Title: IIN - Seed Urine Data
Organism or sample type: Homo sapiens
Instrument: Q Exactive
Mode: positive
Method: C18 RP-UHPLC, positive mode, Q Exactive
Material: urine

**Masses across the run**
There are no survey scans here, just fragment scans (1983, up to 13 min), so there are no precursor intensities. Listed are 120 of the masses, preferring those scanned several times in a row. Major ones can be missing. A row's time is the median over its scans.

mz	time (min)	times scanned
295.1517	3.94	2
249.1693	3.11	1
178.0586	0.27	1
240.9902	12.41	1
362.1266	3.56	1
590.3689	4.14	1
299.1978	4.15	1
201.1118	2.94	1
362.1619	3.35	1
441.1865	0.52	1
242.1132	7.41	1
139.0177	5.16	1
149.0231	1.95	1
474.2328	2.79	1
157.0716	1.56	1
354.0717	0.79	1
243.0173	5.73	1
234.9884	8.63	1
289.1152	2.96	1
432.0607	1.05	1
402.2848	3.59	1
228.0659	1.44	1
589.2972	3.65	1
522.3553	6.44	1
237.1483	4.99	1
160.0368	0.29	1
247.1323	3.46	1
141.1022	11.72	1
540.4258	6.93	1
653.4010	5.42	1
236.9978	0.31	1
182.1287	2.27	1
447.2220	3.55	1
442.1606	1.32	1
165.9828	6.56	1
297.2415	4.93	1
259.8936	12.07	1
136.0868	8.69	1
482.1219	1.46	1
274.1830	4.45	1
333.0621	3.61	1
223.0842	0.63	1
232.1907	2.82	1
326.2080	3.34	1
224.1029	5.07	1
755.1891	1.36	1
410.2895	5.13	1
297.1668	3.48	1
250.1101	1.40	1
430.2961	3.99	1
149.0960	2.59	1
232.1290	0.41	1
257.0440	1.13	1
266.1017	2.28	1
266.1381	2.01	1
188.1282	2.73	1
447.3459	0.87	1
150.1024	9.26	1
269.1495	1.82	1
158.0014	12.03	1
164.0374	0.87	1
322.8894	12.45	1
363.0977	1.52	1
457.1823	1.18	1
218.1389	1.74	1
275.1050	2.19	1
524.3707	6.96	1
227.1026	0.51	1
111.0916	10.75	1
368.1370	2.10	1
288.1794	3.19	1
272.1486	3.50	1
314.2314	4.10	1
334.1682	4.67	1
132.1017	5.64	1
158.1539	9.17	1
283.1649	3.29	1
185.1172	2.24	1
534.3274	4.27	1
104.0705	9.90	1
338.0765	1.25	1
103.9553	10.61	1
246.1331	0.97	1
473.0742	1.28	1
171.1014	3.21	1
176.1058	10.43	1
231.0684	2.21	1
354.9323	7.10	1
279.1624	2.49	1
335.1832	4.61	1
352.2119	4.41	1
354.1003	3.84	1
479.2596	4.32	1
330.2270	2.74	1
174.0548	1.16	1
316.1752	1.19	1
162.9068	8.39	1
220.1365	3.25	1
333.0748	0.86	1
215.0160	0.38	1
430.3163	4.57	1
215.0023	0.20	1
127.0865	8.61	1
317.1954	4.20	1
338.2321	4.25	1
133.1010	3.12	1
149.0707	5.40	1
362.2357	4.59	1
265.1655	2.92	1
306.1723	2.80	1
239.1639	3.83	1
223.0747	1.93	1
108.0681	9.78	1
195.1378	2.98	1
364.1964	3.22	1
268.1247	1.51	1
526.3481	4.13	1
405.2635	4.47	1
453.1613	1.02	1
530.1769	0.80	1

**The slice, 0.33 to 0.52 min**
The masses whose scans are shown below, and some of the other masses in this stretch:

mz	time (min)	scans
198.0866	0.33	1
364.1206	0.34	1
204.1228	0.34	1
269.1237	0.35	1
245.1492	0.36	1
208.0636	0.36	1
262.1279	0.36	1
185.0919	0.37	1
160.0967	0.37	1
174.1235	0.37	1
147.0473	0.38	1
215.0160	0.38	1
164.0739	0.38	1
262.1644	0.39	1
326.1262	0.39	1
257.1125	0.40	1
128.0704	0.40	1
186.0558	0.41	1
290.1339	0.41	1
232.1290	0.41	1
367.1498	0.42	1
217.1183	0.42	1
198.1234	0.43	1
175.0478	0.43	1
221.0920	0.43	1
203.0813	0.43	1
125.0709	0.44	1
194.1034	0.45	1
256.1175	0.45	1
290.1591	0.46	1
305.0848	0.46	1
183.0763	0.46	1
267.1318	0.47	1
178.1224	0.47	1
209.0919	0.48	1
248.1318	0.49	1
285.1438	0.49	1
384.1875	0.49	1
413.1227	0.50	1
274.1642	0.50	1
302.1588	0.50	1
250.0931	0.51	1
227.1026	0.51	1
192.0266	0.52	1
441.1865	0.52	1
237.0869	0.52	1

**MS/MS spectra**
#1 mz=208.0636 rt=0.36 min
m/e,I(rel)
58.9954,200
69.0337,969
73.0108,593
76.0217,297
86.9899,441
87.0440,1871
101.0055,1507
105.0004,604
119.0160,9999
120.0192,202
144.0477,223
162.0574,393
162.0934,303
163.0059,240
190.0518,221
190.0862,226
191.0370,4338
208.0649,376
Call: The ion is C7H14NO4S+. Confidence 1.00. Class: Carboxylic acids and derivatives.
Peak formulas, by exact mass: 69.0337: C4H5O+; 73.0108: C3H5S+; 86.9899: C3H3OS+; 87.0440: C4H7O2+; 101.0055: C4H5OS+; 105.0004: C3H5O2S+; 119.0160: C4H7O2S+ (C3H7NO2 lost); 191.0370: C7H11O4S+ (NH3 lost); 208.0649: C7H14NO4S+ (precursor)

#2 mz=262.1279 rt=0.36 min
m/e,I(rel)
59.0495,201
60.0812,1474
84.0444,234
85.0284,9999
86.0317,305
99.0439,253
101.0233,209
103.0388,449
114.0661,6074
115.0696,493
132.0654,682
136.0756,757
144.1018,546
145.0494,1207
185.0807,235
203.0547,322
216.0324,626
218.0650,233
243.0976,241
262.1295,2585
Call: acylcarnitine; CAR 4:1;O2; C11H19NO6; [M+H]+.
Peak formulas, by exact mass: 60.0812: C3H10N+; 85.0284: C4H5O2+; 103.0388: C4H7O3+; 132.0654: C5H10NO3+; 136.0756: C8H10NO+; 144.1018: C7H14NO2+; 145.0494: C6H9O4+; 262.1295: C11H20NO6+ (precursor)

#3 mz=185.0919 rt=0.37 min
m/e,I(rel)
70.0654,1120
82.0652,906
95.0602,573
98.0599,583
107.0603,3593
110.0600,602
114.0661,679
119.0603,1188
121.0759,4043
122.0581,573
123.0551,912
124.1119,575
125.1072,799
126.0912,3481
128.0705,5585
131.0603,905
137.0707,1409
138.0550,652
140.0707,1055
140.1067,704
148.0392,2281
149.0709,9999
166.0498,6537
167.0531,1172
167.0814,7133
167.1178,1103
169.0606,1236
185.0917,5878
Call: Likely formula C8H12N2O3 ([M+H]+, ion C8H13N2O3+). Confidence 0.77.
Structure candidates for C8H12N2O3 [M+H]+, most likely first: 4-pyrazin-2-ylbutane-1,2,3-triol, OCC(O)C(O)Cc1cnccn1, p=0.10; 3-[3-(hydroxymethyl)pyrazin-2-yl]propane-1,2-diol, OCc1nccnc1CC(O)CO, p=0.04; not listed, p=0.86
Peak formulas, by exact mass: 70.0654: C4H8N+; 82.0652: C5H8N+; 95.0602: C5H7N2+ (C3H6O3 lost); 98.0599: C5H8NO+ (C3H5NO2 lost); 107.0603: C6H7N2+ (C2H6O3 lost); 110.0600: C6H8NO+ (C2H5NO2 lost); 119.0603: C7H7N2+; 121.0759: C7H9N2+ (CH2O2 + H2O lost); 123.0551: C6H7N2O+ (C2H6O2 lost); 126.0912: C7H12NO+ (CHNO2 lost); 128.0705: C6H10NO2+ (C2H3NO lost); 131.0603: C8H7N2+ (3 H2O lost); 137.0707: C7H9N2O+ (CH4O2 lost); 138.0550: C7H8NO2+ (CH5NO lost); 140.0707: C7H10NO2+ (CH3NO lost); 149.0709: C8H9N2O+ (2 H2O lost); 167.0814: C8H11N2O2+ (H2O lost); 169.0606: C7H9N2O3+ (CH4 lost); 185.0917: C8H13N2O3+ (precursor)

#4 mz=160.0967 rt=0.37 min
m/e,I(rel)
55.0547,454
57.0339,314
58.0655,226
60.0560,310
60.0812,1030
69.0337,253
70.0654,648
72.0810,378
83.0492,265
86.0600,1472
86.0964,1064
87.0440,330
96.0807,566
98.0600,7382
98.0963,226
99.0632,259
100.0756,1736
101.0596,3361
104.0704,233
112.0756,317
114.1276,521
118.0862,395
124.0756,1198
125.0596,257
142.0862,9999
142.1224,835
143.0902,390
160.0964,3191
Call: The ion is C7H14NO3+. Confidence 1.00. Class: Pyrrolidines.
Peak formulas, by exact mass: 55.0547: C4H7+; 60.0812: C3H10N+; 70.0654: C4H8N+ (C3H6O3 lost); 86.0600: C4H8NO+ (C3H6O2 lost); 86.0964: C5H12N+ (C2H2O3 lost); 96.0807: C6H10N+ (CH2O2 + H2O lost); 98.0600: C5H8NO+ (C2H6O2 lost); 100.0756: C5H10NO+ (C2H4O2 lost); 101.0596: C5H9O2+ (C2H5NO lost); 124.0756: C7H10NO+ (2 H2O lost); 142.0862: C7H12NO2+ (H2O lost); 160.0964: C7H14NO3+ (precursor)

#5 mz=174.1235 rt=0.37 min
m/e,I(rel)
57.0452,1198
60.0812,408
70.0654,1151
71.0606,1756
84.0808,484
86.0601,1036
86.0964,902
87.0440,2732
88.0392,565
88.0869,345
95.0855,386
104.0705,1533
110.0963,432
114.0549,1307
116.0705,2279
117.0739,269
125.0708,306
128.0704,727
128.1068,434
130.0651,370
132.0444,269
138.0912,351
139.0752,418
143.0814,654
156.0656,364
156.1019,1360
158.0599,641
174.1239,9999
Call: Likely formula C7H15N3O2 ([M+H]+, ion C7H16N3O2+). Confidence 0.94. Class: Carboxylic acids and derivatives.
Structure candidates for C7H15N3O2 [M+H]+, most likely first: CN=C(NC)NCCCC(=O)O (in silico), p=0.22; not listed, p=0.78
Peak formulas, by exact mass: 57.0452: C2H5N2+; 60.0812: C3H10N+; 70.0654: C4H8N+; 71.0606: C3H7N2+; 84.0808: C5H10N+ (C2H6N2O2 lost); 86.0601: C4H8NO+ (C3H8N2O lost); 86.0964: C5H12N+ (C2H4N2O2 lost); 87.0440: C4H7O2+ (C3H9N3 lost); 88.0392: C3H6NO2+ (C4H10N2 lost); 88.0869: C3H10N3+ (C4H6O2 lost); 104.0705: C4H10NO2+ (C3H6N2 lost); 114.0549: C5H8NO2+ (C2H8N2 lost); 116.0705: C5H10NO2+ (C2H6N2 lost); 125.0708: C6H9N2O+; 128.0704: C6H10NO2+ (CH6N2 lost); 143.0814: C6H11N2O2+ (CH5N lost); 174.1239: C7H16N3O2+ (precursor)

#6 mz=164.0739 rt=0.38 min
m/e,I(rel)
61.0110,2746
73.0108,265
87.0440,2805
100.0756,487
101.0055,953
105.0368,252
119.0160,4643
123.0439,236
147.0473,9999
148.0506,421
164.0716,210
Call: The ion is C6H14NO2S+. Confidence 1.00. Class: Carboxylic acids and derivatives.
Peak formulas, by exact mass: 61.0110: C2H5S+; 87.0440: C4H7O2+ (C2H7NS lost); 100.0756: C5H10NO+ (CH4OS lost); 101.0055: C4H5OS+; 119.0160: C4H7O2S+ (C2H7N lost); 147.0473: C6H11O2S+ (NH3 lost)

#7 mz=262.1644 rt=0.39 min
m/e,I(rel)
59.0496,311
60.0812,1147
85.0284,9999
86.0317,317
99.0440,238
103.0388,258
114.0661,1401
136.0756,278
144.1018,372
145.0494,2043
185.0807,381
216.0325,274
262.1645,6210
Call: Lipid: CAR 5:0;O (C12H23NO5, [M+H]+). The places of the oxygens and of any double bond are not determined.
Peak formulas, by exact mass: 60.0812: C3H10N+; 85.0284: C4H5O2+; 145.0494: C6H9O4+; 262.1645: C12H24NO5+ (precursor)

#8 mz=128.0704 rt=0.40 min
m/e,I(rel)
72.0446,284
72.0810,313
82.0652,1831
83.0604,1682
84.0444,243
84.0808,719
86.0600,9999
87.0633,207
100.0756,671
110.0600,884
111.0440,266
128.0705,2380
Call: The ion is C6H10NO2+. Possibly formed in the source. Confidence 0.91.
Peak formulas, by exact mass: 82.0652: C5H8N+ (CH2O2 lost); 84.0808: C5H10N+ (CO2 lost); 86.0600: C4H8NO+ (C2H2O lost); 100.0756: C5H10NO+ (CO lost); 110.0600: C6H8NO+ (H2O lost); 128.0705: C6H10NO2+ (precursor)

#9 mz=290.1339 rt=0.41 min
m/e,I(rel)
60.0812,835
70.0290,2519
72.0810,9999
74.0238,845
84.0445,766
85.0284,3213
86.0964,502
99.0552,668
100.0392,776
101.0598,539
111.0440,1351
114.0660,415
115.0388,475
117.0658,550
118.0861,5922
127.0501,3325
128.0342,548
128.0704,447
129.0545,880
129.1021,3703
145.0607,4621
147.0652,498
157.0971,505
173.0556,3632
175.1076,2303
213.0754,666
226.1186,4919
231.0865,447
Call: Likely formula C11H19N3O6 ([M+H]+, ion C11H20N3O6+). Confidence 1.00.
Structure candidates for C11H19N3O6 [M+H]+, most likely first: Asp-Gly-Val, CC(C)C(NC(=O)CNC(=O)C(N)CC(=O)O)C(=O)O, p=0.08; CC(C)C(NC(=O)CNC(=O)CC(N)C(=O)O)C(=O)O (in silico), p=0.03; not listed, p=0.89
Peak formulas, by exact mass: 60.0812: C3H10N+; 70.0290: C3H4NO+; 72.0810: C4H10N+; 74.0238: C2H4NO2+; 84.0445: C4H6NO+; 85.0284: C4H5O2+; 86.0964: C5H12N+; 99.0552: C4H7N2O+; 100.0392: C4H6NO2+; 101.0598: C5H9O2+; 111.0440: C6H7O2+; 114.0660: C4H8N3O+; 115.0388: C5H7O3+; 117.0658: C4H9N2O2+; 118.0861: C5H12NO2+; 127.0501: C5H7N2O2+; 128.0342: C5H6NO3+; 128.0704: C6H10NO2+; 129.1021: C6H13N2O+; 145.0607: C5H9N2O3+; 157.0971: C7H13N2O2+; 173.0556: C6H9N2O4+; 175.1076: C7H15N2O3+; 213.0754: C10H13O5+ (CH7N3O lost); 226.1186: C10H16N3O3+ (CH2O2 + H2O lost); 231.0865: C10H15O6+ (CH5N3 lost)

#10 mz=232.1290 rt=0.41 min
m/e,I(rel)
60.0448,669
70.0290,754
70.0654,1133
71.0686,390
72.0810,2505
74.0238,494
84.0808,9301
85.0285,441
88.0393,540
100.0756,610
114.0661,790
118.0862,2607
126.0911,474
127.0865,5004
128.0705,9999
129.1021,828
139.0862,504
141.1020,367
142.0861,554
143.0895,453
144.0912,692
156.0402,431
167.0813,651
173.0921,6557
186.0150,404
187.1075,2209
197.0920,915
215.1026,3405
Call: [M+H]+ of C9H17N3O4; best candidate, uncertain: N-acetylhomocitrulline, CC(=O)NC(CCCCNC(N)=O)C(=O)O. Confidence 0.56. Class: Carboxylic acids and derivatives.
Structure candidates for C9H17N3O4 [M+H]+, most likely first: N-acetylhomocitrulline, CC(=O)NC(CCCCNC(N)=O)C(=O)O, p=0.56; 6-acetamido-2-(carbamoylamino)hexanoic acid, CC(=O)NCCCCC(NC(N)=O)C(=O)O, p=0.04; not listed, p=0.40
Peak formulas, by exact mass: 60.0448: C2H6NO+; 70.0290: C3H4NO+; 70.0654: C4H8N+; 72.0810: C4H10N+; 74.0238: C2H4NO2+; 84.0808: C5H10N+; 85.0285: C4H5O2+; 88.0393: C3H6NO2+; 100.0756: C5H10NO+; 114.0661: C4H8N3O+; 118.0862: C5H12NO2+; 126.0911: C7H12NO+; 127.0865: C6H11N2O+; 128.0705: C6H10NO2+; 129.1021: C6H13N2O+; 139.0862: C7H11N2O+ (C2H7NO3 lost); 142.0861: C7H12NO2+ (C2H6N2O2 lost); 167.0813: C8H11N2O2+; 173.0921: C7H13N2O3+ (C2H5NO lost); 187.1075: C8H15N2O3+ (CH3NO lost); 197.0920: C9H13N2O3+ (H2O + NH3 lost); 215.1026: C9H15N2O4+ (NH3 lost)

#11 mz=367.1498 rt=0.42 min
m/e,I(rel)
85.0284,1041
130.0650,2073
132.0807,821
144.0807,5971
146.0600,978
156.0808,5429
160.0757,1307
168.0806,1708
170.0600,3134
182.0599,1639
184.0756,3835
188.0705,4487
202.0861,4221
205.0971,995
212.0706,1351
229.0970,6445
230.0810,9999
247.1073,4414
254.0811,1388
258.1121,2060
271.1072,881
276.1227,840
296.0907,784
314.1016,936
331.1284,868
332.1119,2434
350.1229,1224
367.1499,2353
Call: Formula C17H22N2O7 ([M+H]+), rings plus double bonds: 8. No structure assigned.
Peak formulas, by exact mass: 85.0284: C4H5O2+; 130.0650: C9H8N+; 132.0807: C9H10N+; 144.0807: C10H10N+; 146.0600: C9H8NO+; 156.0808: C11H10N+; 160.0757: C10H10NO+; 168.0806: C12H10N+; 170.0600: C11H8NO+; 182.0599: C12H8NO+; 184.0756: C12H10NO+; 188.0705: C11H10NO2+; 202.0861: C12H12NO2+; 205.0971: C11H13N2O2+; 229.0970: C13H13N2O2+; 230.0810: C13H12NO3+; 247.1073: C13H15N2O3+; 254.0811: C15H12NO3+; 258.1121: C15H16NO3+; 271.1072: C15H15N2O3+; 276.1227: C15H18NO4+ (C2H5NO3 lost); 296.0907: C17H14NO4+; 314.1016: C17H16NO5+ (2 H2O + NH3 lost); 331.1284: C17H19N2O5+ (2 H2O lost); 332.1119: C17H18NO6+ (H2O + NH3 lost); 350.1229: C17H20NO7+ (NH3 lost); 367.1499: C17H23N2O7+ (precursor)

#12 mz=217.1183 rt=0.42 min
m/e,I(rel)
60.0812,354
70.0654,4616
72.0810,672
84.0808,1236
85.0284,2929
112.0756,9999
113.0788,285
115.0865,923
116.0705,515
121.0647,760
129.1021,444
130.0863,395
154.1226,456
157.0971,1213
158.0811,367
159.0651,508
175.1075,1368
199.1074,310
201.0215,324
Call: 2,5-Bis(acetylamino)pentanoic acid, C9H16N2O4, [M+H]+, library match (level 2). SMILES CC(=O)NC(CCCNC(C)=O)C(=O)O. Belongs to Carboxylic acids and derivatives.
Peak formulas, by exact mass: 60.0812: C3H10N+; 70.0654: C4H8N+; 72.0810: C4H10N+; 84.0808: C5H10N+; 85.0284: C4H5O2+; 112.0756: C6H10NO+; 115.0865: C5H11N2O+; 116.0705: C5H10NO2+; 121.0647: C8H9O+; 129.1021: C6H13N2O+ (C3H4O3 lost); 130.0863: C6H12NO2+ (C3H5NO2 lost); 157.0971: C7H13N2O2+ (C2H4O2 lost); 158.0811: C7H12NO3+ (C2H5NO lost); 159.0651: C7H11O4+ (C2H6N2 lost); 175.1075: C7H15N2O3+ (C2H2O lost); 199.1074: C9H15N2O3+ (H2O lost)

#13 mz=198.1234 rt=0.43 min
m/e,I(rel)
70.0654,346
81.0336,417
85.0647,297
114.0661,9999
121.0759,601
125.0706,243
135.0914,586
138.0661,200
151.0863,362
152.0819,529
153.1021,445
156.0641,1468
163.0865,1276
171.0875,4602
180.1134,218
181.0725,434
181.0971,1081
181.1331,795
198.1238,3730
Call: Likely formula C9H15N3O2 ([M+H]+, ion C9H16N3O2+). Confidence 0.82.
Peak formulas, by exact mass: 81.0336: C5H5O+; 114.0661: C4H8N3O+ (C5H8O lost); 121.0759: C7H9N2+ (C2H7NO2 lost); 135.0914: C8H11N2+ (CH5NO2 lost); 152.0819: C7H10N3O+ (C2H6O lost); 153.1021: C8H13N2O+ (CH3NO lost); 163.0865: C9H11N2O+ (H2O + NH3 lost); 181.0971: C9H13N2O2+ (NH3 lost); 198.1238: C9H16N3O2+ (precursor)

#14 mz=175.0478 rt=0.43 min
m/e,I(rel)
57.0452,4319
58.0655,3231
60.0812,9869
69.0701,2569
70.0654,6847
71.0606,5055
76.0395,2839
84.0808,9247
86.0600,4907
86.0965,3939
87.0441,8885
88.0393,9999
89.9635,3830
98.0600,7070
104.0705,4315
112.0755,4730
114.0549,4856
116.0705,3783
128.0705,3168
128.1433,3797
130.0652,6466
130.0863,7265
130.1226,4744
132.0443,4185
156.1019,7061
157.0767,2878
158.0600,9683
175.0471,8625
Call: Tentative composition C7H8N2NaO2+. This ion alone may not settle the call.

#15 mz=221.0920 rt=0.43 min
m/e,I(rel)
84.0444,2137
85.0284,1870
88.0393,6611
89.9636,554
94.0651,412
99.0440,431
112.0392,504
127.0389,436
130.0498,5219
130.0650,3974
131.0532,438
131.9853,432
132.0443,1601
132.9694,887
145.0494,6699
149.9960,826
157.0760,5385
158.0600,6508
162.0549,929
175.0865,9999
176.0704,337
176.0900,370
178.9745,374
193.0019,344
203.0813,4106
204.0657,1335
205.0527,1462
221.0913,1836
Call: Likely formula C11H12N2O3 ([M+H]+, ion C11H13N2O3+). Confidence 0.97.
Structure candidates for C11H12N2O3 [M+H]+, most likely first: Oxindolylalanine, NC(CC1C(=O)Nc2ccccc21)C(=O)O, p=0.33; O=C(O)C1CC2(O)c3ccccc3NC2N1, p=0.12; O=CC1CC2(O)c3ccccc3NC2(O)N1, p=0.05; not listed, p=0.50
Peak formulas, by exact mass: 84.0444: C4H6NO+; 85.0284: C4H5O2+; 88.0393: C3H6NO2+; 94.0651: C6H8N+; 99.0440: C5H7O2+; 112.0392: C5H6NO2+; 127.0389: C6H7O3+ (C5H6N2 lost); 130.0498: C5H8NO3+ (C6H5N lost); 130.0650: C9H8N+ (C2H5NO3 lost); 132.0443: C8H6NO+ (C3H7NO2 lost); 157.0760: C10H9N2+ (CH2O2 + H2O lost); 158.0600: C10H8NO+ (CH5NO2 lost); 162.0549: C9H8NO2+ (C2H5NO lost); 175.0865: C10H11N2O+ (CH2O2 lost); 203.0813: C11H11N2O2+ (H2O lost); 204.0657: C11H10NO3+ (NH3 lost); 221.0913: C11H13N2O3+ (precursor)

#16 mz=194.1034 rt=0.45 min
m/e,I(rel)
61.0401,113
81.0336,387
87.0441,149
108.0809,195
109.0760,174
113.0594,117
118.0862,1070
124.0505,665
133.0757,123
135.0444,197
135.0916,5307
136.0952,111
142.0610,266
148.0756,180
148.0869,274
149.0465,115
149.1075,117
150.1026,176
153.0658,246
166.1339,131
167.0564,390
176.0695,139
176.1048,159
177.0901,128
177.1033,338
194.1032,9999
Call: Likely formula C8H11N5O ([M+H]+, ion C8H12N5O+).

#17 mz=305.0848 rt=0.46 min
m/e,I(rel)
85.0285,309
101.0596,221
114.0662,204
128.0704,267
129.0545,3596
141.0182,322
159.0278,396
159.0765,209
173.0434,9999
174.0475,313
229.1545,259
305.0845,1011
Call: Tentative composition C12H17O9+. A better scan would help confirm this.

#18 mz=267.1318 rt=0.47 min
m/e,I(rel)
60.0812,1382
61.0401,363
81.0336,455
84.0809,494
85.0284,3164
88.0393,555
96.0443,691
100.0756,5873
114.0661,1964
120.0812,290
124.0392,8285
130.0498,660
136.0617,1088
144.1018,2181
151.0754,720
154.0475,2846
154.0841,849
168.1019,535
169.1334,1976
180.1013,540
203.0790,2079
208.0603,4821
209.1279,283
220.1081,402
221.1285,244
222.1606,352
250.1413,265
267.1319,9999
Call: Tentative composition C11H20N2NaO4+. This ion alone may not settle the call. Confidence 0.72.
Peak formulas, by exact mass: 60.0812: C3H10N+; 81.0336: C5H5O+; 84.0809: C5H10N+; 85.0284: C4H5O2+; 88.0393: C3H6NO2+; 96.0443: C5H6NO+; 100.0756: C5H10NO+; 124.0392: C6H6NO2+; 130.0498: C5H8NO3+; 144.1018: C7H14NO2+; 151.0754: C9H11O2+; 154.0475: C5H9NNaO3+; 154.0841: C6H13NNaO2+; 168.1019: C9H14NO2+ (C2H6NNaO2 lost); 169.1334: C9H17N2O+ (C2H3NaO3 lost); 180.1013: C10H14NO2+; 267.1319: C11H20N2NaO4+ (precursor)

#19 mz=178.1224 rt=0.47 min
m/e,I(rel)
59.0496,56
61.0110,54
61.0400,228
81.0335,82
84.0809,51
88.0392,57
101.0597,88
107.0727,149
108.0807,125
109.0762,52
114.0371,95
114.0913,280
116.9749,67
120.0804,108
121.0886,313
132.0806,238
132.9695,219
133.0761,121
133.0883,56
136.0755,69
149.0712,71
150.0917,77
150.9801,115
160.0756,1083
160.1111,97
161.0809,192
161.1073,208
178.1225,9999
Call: Likely formula C11H15NO ([M+H]+, ion C11H16NO+).

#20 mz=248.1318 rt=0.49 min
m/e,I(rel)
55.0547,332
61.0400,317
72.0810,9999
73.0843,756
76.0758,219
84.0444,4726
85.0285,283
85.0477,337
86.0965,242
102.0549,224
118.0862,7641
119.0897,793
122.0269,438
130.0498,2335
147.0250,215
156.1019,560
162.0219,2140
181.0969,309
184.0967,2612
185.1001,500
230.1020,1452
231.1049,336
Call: [M+H]+ of C10H18N2O5; best candidate, uncertain: gamma-glutamylvaline, CC(C)C(NC(=O)CCC(N)C(=O)O)C(=O)O. Confidence 0.62. Class: Carboxylic acids and derivatives. The selected precursor is its M+1 isotope peak.

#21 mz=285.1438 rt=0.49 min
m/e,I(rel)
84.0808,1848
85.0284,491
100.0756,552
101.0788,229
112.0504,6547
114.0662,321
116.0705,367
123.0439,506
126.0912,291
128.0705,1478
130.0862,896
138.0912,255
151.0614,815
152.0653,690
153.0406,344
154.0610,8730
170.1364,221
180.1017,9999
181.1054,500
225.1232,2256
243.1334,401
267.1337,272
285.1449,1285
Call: [M+H]+ of C13H20N2O5, probably Palythene, CC=CNC1=C(OC)C(=NCC(=O)O)CC(O)(CO)C1. Confidence 0.71. Class: Carboxylic acids and derivatives. A better scan would help confirm this.
Structure candidates for C13H20N2O5 [M+H]+, most likely first: Palythene, CC=CNC1=C(OC)C(=NCC(=O)O)CC(O)(CO)C1, p=0.71; not listed, p=0.29
Peak formulas, by exact mass: 84.0808: C5H10N+; 85.0284: C4H5O2+; 100.0756: C5H10NO+; 123.0439: C7H7O2+; 128.0705: C6H10NO2+; 130.0862: C6H12NO2+; 180.1017: C10H14NO2+; 225.1232: C11H17N2O3+ (C2H4O2 lost); 243.1334: C11H19N2O4+ (C2H2O lost); 285.1449: C13H21N2O5+ (precursor)

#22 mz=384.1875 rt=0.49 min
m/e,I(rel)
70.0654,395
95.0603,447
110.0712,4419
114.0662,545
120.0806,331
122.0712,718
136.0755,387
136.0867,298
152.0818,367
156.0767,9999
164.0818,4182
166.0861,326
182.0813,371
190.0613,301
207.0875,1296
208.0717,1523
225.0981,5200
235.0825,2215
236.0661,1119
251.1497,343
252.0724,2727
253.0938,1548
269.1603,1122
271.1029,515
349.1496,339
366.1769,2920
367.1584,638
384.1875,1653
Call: [M+H]+ of C16H25N5O6; a weak lead is CC(C)CC(NC(=O)C(Cc1cnc[nH]1)NC(=O)C(N)CC(=O)O)C(=O)O or something close to it. Confidence 0.51.
Peak formulas, by exact mass: 95.0603: C5H7N2+; 110.0712: C5H8N3+; 114.0662: C4H8N3O+; 122.0712: C6H8N3+; 156.0767: C6H10N3O2+; 164.0818: C8H10N3O+; 207.0875: C9H11N4O2+; 208.0717: C9H10N3O3+; 225.0981: C9H13N4O3+; 235.0825: C10H11N4O3+; 236.0661: C10H10N3O4+; 252.0724: C9H10N5O4+; 253.0938: C10H13N4O4+; 269.1603: C12H21N4O3+; 271.1029: C10H15N4O5+; 366.1769: C16H24N5O5+ (H2O lost); 384.1875: C16H26N5O6+ (precursor)

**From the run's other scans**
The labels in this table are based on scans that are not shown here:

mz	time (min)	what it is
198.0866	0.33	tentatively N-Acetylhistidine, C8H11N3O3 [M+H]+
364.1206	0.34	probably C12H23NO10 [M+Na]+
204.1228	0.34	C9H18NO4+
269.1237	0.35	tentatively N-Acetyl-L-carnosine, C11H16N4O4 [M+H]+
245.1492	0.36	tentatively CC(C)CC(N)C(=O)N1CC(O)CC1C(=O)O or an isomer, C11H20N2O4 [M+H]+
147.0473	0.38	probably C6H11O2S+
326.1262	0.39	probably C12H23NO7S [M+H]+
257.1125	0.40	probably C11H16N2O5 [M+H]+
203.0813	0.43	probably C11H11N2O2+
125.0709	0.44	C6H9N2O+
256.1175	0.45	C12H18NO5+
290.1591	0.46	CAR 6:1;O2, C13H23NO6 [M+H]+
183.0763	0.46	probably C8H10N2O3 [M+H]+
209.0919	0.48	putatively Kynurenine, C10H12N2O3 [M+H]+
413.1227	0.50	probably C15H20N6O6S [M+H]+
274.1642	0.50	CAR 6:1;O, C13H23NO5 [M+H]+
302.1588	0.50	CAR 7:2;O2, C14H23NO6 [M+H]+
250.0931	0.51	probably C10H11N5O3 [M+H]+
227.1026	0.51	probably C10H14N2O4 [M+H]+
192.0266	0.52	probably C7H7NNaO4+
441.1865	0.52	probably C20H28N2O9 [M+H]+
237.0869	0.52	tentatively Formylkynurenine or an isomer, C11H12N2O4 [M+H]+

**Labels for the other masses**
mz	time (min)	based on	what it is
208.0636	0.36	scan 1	C7H14NO4S+
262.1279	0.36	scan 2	CAR 4:1;O2, C11H19NO6 [M+H]+
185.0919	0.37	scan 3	probably C8H12N2O3 [M+H]+
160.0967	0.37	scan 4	C7H14NO3+
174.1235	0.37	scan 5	probably C7H15N3O2 [M+H]+
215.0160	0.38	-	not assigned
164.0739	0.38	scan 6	C6H14NO2S+
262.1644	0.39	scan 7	CAR 5:0;O, C12H23NO5 [M+H]+
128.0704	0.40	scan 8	C6H10NO2+
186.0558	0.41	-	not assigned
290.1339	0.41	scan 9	probably C11H19N3O6 [M+H]+
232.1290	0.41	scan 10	tentatively N-acetylhomocitrulline, C9H17N3O4 [M+H]+
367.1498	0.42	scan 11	probably C17H22N2O7 [M+H]+
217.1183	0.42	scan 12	putatively 2,5-Bis(acetylamino)pentanoic acid, C9H16N2O4 [M+H]+
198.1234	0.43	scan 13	probably C9H15N3O2 [M+H]+
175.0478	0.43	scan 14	tentatively C7H8N2NaO2+
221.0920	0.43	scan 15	probably C11H12N2O3 [M+H]+
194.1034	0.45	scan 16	probably C8H11N5O [M+H]+
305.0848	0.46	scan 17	tentatively C12H17O9+
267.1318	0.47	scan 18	tentatively C11H20N2NaO4+
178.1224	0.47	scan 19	probably C11H15NO [M+H]+
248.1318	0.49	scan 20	perhaps an isotope peak of C10H19N2O5+
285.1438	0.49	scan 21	likely Palythene, C13H20N2O5 [M+H]+
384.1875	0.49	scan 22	tentatively CC(C)CC(NC(=O)C(Cc1cnc[nH]1)NC(=O)C(N)CC(=O)O)C(=O)O or an isomer, C16H25N5O6 [M+H]+